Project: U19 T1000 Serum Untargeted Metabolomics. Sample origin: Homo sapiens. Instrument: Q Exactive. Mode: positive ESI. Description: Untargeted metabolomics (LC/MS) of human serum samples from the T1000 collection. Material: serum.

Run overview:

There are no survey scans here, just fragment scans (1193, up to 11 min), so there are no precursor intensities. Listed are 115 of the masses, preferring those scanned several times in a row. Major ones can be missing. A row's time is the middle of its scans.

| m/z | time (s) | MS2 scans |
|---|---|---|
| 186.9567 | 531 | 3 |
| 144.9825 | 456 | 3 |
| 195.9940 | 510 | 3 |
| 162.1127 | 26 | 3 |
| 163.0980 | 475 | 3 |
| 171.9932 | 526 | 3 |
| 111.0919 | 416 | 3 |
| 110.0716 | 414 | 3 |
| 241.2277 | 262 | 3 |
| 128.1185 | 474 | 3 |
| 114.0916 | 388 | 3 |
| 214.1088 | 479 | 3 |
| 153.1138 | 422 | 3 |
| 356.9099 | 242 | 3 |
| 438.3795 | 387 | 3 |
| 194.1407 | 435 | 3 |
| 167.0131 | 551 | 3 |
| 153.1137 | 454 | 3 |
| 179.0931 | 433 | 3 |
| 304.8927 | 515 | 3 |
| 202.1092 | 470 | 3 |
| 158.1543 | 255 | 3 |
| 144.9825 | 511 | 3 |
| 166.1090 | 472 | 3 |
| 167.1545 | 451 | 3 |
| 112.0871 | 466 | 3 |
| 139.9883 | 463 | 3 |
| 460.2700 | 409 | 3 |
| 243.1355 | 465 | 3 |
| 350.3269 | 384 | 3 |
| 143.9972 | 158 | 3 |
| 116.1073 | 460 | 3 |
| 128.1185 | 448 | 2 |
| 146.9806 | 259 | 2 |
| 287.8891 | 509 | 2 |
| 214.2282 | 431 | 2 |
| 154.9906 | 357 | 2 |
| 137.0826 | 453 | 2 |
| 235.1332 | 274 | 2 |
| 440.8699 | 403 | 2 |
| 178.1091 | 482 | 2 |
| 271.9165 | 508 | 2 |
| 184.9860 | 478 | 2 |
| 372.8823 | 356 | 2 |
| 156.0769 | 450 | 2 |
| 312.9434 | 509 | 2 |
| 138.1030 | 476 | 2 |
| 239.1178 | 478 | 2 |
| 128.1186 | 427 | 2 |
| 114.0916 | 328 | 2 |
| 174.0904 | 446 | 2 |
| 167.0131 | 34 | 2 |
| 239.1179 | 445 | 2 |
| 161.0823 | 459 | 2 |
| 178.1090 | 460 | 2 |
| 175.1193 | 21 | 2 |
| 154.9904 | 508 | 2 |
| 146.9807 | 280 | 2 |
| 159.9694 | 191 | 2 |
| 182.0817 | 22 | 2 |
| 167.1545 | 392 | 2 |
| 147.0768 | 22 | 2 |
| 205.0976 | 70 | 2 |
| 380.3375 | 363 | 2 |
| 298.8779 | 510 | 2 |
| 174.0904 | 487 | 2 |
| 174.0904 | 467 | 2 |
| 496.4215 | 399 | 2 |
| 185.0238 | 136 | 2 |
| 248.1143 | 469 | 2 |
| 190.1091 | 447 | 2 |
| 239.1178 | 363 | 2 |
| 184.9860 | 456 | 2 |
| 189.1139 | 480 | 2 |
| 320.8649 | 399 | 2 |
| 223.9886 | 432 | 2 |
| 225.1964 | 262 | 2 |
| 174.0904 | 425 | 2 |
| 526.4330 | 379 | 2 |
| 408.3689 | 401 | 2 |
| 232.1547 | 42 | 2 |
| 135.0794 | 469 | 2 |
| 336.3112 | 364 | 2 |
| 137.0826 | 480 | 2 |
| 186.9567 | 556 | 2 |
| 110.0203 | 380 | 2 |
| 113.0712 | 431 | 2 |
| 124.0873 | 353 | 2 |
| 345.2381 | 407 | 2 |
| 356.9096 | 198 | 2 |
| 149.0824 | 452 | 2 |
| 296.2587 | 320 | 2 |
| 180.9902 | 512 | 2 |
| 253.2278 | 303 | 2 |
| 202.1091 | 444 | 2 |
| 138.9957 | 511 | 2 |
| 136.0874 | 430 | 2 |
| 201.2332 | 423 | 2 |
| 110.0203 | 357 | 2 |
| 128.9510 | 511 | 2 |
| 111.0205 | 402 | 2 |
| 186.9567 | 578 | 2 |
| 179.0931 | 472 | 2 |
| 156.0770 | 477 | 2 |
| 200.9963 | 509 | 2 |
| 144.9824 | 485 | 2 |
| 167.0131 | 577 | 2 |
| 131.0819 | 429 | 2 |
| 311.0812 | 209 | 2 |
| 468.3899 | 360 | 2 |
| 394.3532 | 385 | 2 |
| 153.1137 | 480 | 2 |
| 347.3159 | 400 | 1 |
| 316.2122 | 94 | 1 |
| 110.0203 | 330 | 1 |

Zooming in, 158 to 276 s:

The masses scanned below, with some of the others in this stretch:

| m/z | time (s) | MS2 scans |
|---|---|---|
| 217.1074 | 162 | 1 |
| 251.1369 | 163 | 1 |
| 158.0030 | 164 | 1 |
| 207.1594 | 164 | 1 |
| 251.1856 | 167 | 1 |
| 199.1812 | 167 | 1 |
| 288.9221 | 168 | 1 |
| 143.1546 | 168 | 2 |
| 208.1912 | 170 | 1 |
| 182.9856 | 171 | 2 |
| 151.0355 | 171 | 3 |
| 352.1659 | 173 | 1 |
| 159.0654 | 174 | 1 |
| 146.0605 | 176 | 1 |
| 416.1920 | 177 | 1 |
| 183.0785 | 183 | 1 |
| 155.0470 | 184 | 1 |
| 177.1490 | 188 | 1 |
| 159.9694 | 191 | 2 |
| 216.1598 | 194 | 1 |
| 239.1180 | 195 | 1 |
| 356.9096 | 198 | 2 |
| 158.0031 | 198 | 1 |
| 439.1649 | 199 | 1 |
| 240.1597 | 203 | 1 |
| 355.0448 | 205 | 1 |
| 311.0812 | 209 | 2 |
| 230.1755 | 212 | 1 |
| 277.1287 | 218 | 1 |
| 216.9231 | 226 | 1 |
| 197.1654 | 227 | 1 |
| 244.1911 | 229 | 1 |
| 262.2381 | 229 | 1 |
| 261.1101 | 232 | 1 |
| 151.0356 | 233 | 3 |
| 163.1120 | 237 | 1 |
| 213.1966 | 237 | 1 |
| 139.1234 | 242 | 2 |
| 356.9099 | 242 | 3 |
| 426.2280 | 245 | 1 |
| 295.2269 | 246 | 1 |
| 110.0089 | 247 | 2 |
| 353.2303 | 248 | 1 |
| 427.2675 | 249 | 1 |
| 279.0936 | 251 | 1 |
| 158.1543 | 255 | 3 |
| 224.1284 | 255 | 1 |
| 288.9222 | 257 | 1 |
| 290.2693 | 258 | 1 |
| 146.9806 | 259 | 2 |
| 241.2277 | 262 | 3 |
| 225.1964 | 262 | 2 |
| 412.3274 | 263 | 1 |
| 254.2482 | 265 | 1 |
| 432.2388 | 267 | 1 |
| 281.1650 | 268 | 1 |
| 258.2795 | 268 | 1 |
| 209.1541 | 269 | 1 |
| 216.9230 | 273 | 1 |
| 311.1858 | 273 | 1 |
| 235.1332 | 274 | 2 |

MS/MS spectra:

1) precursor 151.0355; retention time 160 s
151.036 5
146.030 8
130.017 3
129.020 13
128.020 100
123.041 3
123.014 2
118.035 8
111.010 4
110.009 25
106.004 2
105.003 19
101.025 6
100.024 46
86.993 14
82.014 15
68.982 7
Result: Likely magnesium adduct ion: MgC5H7N2O2+.

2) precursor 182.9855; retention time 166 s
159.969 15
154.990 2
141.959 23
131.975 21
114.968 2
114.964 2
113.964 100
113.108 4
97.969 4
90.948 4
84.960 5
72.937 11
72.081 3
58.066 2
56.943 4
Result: Likely inorganic or metal-containing ion.

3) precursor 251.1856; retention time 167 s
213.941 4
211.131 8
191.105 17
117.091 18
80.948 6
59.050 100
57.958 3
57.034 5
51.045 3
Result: [M+H]+ of C12H26O5; best candidate, uncertain: Tetrapropylene glycol, CC(O)COC(C)COC(C)COC(C)CO.
Ranked candidates for C12H26O5 [M+H]+:
  Tetrapropylene glycol, CC(O)COC(C)COC(C)COC(C)CO, p=52%
  CC(O)COC(C)COCC(C)OCC(C)O, p=5%
  1-[2-[2-(2-hydroxypropoxy)propoxy]propoxy]propan-2-ol, CC(O)COCC(C)OCC(C)OCC(C)O, p=5%
  CC(O)COCC(C)OC(C)COCC(C)O, p=5%
  none of these, p=33%
Peaks:
  m/z 117.091 C6H13O2+
  m/z 59.050 C3H7O+
  m/z 57.034 C3H5O+

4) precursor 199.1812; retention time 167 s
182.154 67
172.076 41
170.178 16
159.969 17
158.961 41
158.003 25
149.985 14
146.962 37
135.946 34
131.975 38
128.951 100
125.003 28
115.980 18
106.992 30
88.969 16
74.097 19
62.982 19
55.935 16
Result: Ion formula probably C11H23N2O+. This ion alone may not settle the call. Much of the strong signal is not assigned to this ion.

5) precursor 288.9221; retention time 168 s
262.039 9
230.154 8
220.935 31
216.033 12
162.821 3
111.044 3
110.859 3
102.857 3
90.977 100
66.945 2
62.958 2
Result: Likely inorganic or metal-containing ion.

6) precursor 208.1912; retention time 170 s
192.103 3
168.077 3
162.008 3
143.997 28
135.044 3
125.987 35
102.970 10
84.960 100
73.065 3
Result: Ion formula probably C10H26NO3+. The call may need more than this one scan. Much of the strong signal is not assigned to this ion.

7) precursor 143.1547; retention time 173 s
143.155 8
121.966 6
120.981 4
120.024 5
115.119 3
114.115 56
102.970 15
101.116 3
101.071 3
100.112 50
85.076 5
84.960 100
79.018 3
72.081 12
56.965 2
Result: C8H19N2+; most likely C8H18N2 as [M+H]+. No structure assigned.
Peaks:
  m/z 143.155 C8H19N2+ precursor
  m/z 100.112 C6H14N+
  m/z 85.076 C4H9N2+
  m/z 72.081 C4H10N+

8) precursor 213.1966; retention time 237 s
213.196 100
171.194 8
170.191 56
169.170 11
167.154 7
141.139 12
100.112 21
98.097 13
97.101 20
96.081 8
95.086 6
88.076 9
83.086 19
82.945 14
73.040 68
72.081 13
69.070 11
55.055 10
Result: C12H25N2O+; most likely C12H24N2O as [M+H]+. No structure assigned.
Ranked candidates for C12H24N2O [M+H]+:
  C=CCCCCCCCCCNC(N)=O (in silico), p=7%
  5-nonyl-4,5-dihydro-1,3-oxazol-2-amine, CCCCCCCCCC1CN=C(N)O1, p=3%
  none of these, p=90%
Peaks:
  m/z 213.196 C12H25N2O+ precursor
  m/z 170.191 C11H24N+
  m/z 169.170 C10H21N2+
  m/z 167.154 C10H19N2+
  m/z 141.139 C8H17N2+
  m/z 100.112 C6H14N+
  m/z 98.097 C6H12N+
  m/z 97.101 C7H13+
  m/z 96.081 C6H10N+
  m/z 95.086 C7H11+
  m/z 88.076 C4H10NO+
  m/z 83.086 C6H11+
  m/z 73.040 C2H5N2O+
  m/z 72.081 C4H10N+
  m/z 69.070 C5H9+
  m/z 55.055 C4H7+

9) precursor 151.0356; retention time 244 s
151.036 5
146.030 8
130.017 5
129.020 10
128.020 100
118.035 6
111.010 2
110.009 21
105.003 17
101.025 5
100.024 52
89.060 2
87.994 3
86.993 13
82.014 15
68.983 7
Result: Likely magnesium adduct ion: MgC5H7N2O2+.

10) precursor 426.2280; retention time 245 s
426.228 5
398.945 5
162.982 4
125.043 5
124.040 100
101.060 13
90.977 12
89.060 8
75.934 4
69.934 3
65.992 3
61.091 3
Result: Formula candidates: C25H32NO5+ 0.68. Assuming C25H32NO5+: fragments: 124.040 C6H6NO2+, 101.060 C5H9O2+. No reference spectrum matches.

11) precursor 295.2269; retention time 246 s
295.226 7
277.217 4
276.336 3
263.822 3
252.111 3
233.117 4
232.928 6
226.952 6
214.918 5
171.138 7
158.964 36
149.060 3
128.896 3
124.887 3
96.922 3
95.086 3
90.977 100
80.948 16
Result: Composition C18H31O3+; not identified further. A better scan would help confirm this. Much of the strong signal is not assigned to this ion.

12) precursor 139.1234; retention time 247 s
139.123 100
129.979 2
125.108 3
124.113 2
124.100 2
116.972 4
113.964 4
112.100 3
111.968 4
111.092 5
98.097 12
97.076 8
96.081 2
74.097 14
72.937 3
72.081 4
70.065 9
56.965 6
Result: Ion formula probably C8H15N2+. A better scan would help confirm this.
Peaks:
  m/z 139.123 C8H15N2+ precursor
  m/z 125.108 C7H13N2+
  m/z 111.092 C6H11N2+
  m/z 98.097 C6H12N+
  m/z 97.076 C5H9N2+
  m/z 96.081 C6H10N+
  m/z 74.097 C4H12N+
  m/z 72.081 C4H10N+
  m/z 70.065 C4H8N+

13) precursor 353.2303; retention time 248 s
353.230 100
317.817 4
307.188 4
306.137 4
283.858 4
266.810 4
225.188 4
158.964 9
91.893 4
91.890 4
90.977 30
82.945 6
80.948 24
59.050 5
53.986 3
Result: Ion formula probably C18H34NaO5+. A better scan would help confirm this.

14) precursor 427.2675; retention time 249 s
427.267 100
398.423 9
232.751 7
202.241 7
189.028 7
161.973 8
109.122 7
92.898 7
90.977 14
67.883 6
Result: Composition C21H40NaO7+; not identified further. This ion alone may not settle the call.

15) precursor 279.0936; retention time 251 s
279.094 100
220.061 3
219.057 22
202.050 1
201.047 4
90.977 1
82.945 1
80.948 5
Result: Ion formula probably C18H16OP+.

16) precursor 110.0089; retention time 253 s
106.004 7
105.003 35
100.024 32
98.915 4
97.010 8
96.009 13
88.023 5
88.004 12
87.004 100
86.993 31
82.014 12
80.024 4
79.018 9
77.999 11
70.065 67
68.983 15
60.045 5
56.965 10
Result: Likely magnesium adduct ion: MgC3H4NO2+.

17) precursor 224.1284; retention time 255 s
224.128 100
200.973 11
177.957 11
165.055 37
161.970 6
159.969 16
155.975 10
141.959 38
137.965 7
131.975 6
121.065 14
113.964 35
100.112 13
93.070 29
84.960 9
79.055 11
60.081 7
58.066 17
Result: Composition C12H18NO3+; not identified further.

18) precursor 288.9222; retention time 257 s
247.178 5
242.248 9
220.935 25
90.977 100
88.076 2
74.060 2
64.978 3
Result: Likely inorganic or metal-containing ion.

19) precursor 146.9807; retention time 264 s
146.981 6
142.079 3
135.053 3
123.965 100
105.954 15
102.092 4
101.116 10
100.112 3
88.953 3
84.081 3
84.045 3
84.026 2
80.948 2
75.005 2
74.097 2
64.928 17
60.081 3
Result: Likely inorganic or metal-containing ion.

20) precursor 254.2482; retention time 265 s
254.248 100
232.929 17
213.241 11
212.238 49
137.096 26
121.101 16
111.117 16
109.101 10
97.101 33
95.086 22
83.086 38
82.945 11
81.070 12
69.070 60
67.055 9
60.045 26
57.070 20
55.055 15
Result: C16H32NO+; most likely C16H31NO as [M+H]+. No structure assigned.
Ranked candidates for C16H31NO [M+H]+:
  N-[(E)-tetradec-2-enyl]acetamide, CCCCCCCCCCCC=CCNC(C)=O, p=22%
  none of these, p=78%
Peaks:
  m/z 254.248 C16H32NO+ precursor
  m/z 212.238 C14H30N+
  m/z 137.096 C9H13O+
  m/z 121.101 C9H13+
  m/z 111.117 C8H15+
  m/z 109.101 C8H13+
  m/z 97.101 C7H13+
  m/z 95.086 C7H11+
  m/z 83.086 C6H11+
  m/z 81.070 C6H9+
  m/z 69.070 C5H9+
  m/z 67.055 C5H7+
  m/z 60.045 C2H6NO+
  m/z 57.070 C4H9+
  m/z 55.055 C4H7+

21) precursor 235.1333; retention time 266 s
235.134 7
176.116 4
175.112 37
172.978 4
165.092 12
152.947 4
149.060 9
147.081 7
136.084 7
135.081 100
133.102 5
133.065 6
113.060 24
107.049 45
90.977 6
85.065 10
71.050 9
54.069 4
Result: C14H19O3+; most likely C14H18O3 as [M+H]+. No structure assigned.
Peaks:
  m/z 235.134 C14H19O3+ precursor
  m/z 175.112 C12H15O+
  m/z 165.092 C10H13O2+
  m/z 149.060 C9H9O2+
  m/z 147.081 C10H11O+
  m/z 135.081 C9H11O+
  m/z 133.102 C10H13+
  m/z 133.065 C9H9O+
  m/z 113.060 C6H9O2+
  m/z 107.049 C7H7O+
  m/z 85.065 C5H9O+
  m/z 71.050 C4H7O+

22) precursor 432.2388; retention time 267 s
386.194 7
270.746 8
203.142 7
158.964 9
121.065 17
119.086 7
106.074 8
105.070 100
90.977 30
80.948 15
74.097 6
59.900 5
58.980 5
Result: C24H34NO6+; most likely C24H30O6 as [M+NH4]+. No structure assigned. A better scan would help confirm this.
Peaks:
  m/z 121.065 C8H9O+
  m/z 119.086 C9H11+
  m/z 105.070 C8H9+

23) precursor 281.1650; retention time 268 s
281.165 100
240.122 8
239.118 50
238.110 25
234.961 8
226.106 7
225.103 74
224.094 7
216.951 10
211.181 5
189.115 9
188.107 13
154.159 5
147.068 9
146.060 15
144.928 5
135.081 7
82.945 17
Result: Ion formula probably C18H21N2O+.
Peaks:
  m/z 281.165 C18H21N2O+ precursor
  m/z 239.118 C15H15N2O+
  m/z 238.110 C15H14N2O+•
  m/z 225.103 C14H13N2O+
  m/z 189.115 C12H15NO+•
  m/z 188.107 C12H14NO+
  m/z 147.068 C9H9NO+•
  m/z 146.060 C9H8NO+
  m/z 135.081 C9H11O+

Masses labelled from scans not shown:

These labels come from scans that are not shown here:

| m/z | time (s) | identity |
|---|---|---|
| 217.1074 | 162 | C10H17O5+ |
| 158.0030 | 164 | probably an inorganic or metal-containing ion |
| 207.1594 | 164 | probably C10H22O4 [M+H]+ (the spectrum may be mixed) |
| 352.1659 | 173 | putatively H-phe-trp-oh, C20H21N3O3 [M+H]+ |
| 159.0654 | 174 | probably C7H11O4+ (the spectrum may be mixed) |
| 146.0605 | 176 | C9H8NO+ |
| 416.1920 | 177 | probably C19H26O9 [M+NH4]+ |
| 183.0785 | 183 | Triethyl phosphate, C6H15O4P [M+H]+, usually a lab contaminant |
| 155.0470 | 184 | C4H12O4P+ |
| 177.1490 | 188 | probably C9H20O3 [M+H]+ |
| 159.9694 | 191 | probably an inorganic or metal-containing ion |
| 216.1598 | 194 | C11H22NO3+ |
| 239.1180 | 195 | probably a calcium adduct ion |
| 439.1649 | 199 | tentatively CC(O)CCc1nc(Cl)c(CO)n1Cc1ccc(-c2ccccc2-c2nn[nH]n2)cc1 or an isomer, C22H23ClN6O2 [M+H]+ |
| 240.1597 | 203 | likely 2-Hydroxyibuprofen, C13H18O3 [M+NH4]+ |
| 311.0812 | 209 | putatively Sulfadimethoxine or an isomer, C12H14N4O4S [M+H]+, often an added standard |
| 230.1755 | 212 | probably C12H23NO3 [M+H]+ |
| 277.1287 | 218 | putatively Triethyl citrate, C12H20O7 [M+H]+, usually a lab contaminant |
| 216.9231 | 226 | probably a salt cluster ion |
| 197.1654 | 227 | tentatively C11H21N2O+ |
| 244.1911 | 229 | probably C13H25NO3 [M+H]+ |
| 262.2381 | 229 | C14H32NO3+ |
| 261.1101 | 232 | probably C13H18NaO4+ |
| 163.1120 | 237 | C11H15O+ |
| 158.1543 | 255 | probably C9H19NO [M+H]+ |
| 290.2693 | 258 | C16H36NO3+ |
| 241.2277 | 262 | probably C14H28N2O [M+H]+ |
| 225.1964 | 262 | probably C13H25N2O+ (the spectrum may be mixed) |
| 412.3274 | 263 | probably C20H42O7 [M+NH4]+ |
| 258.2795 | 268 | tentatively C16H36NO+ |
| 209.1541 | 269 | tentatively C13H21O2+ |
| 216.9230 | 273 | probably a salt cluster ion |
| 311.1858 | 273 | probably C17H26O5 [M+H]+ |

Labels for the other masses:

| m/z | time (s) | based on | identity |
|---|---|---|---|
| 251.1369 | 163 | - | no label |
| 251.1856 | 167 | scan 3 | tentatively Tetrapropylene glycol, C12H26O5 [M+H]+, usually a lab contaminant |
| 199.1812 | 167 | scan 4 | tentatively C11H23N2O+ (the spectrum may be mixed) |
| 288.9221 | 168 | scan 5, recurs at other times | probably an inorganic or metal-containing ion (perhaps background, or a peak's tail) |
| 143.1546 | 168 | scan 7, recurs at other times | probably C8H18N2 [M+H]+ (perhaps background, or a peak's tail) |
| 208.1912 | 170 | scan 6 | tentatively C10H26NO3+ (the spectrum may be mixed) |
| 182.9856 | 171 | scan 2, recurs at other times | probably an inorganic or metal-containing ion (perhaps background, or a peak's tail) |
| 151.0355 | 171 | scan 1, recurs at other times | probably a magnesium adduct ion (perhaps background, or a peak's tail) |
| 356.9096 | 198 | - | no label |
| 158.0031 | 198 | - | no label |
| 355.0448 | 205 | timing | probably [M+2Na-H]+ of the molecule that gives 311.0812 (putatively Sulfadimethoxine or an isomer), often an added standard |
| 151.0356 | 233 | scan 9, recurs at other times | probably a magnesium adduct ion (perhaps background, or a peak's tail) |
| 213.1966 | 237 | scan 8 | probably C12H24N2O [M+H]+ |
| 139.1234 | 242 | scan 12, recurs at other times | tentatively C8H15N2+ (perhaps background, or a peak's tail) |
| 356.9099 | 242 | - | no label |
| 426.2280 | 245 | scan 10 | no label |
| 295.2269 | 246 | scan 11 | probably C18H31O3+ (the spectrum may be mixed) |
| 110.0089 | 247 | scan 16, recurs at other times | probably a magnesium adduct ion (perhaps background, or a peak's tail) |
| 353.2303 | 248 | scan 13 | tentatively C18H34NaO5+ |
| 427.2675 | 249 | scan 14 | probably C21H40NaO7+ |
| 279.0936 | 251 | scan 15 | tentatively C18H16OP+ |
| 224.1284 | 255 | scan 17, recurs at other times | probably C12H18NO3+ (perhaps background, or a peak's tail) |
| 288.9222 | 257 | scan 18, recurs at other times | probably an inorganic or metal-containing ion (perhaps background, or a peak's tail) |
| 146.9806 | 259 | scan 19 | probably an inorganic or metal-containing ion |
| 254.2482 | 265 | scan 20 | probably C16H31NO [M+H]+ |
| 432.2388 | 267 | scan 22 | probably C24H30O6 [M+NH4]+ |
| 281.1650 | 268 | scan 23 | tentatively C18H21N2O+ |
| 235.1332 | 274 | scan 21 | probably C14H18O3 [M+H]+ |

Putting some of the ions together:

- At 209 s, 2 masses probably come from one molecule, putatively Sulfadimethoxine or an isomer (C12H14N4O4S), often an added standard: 311.0812 [M+H]+ and 355.0448 [M+2Na-H]+.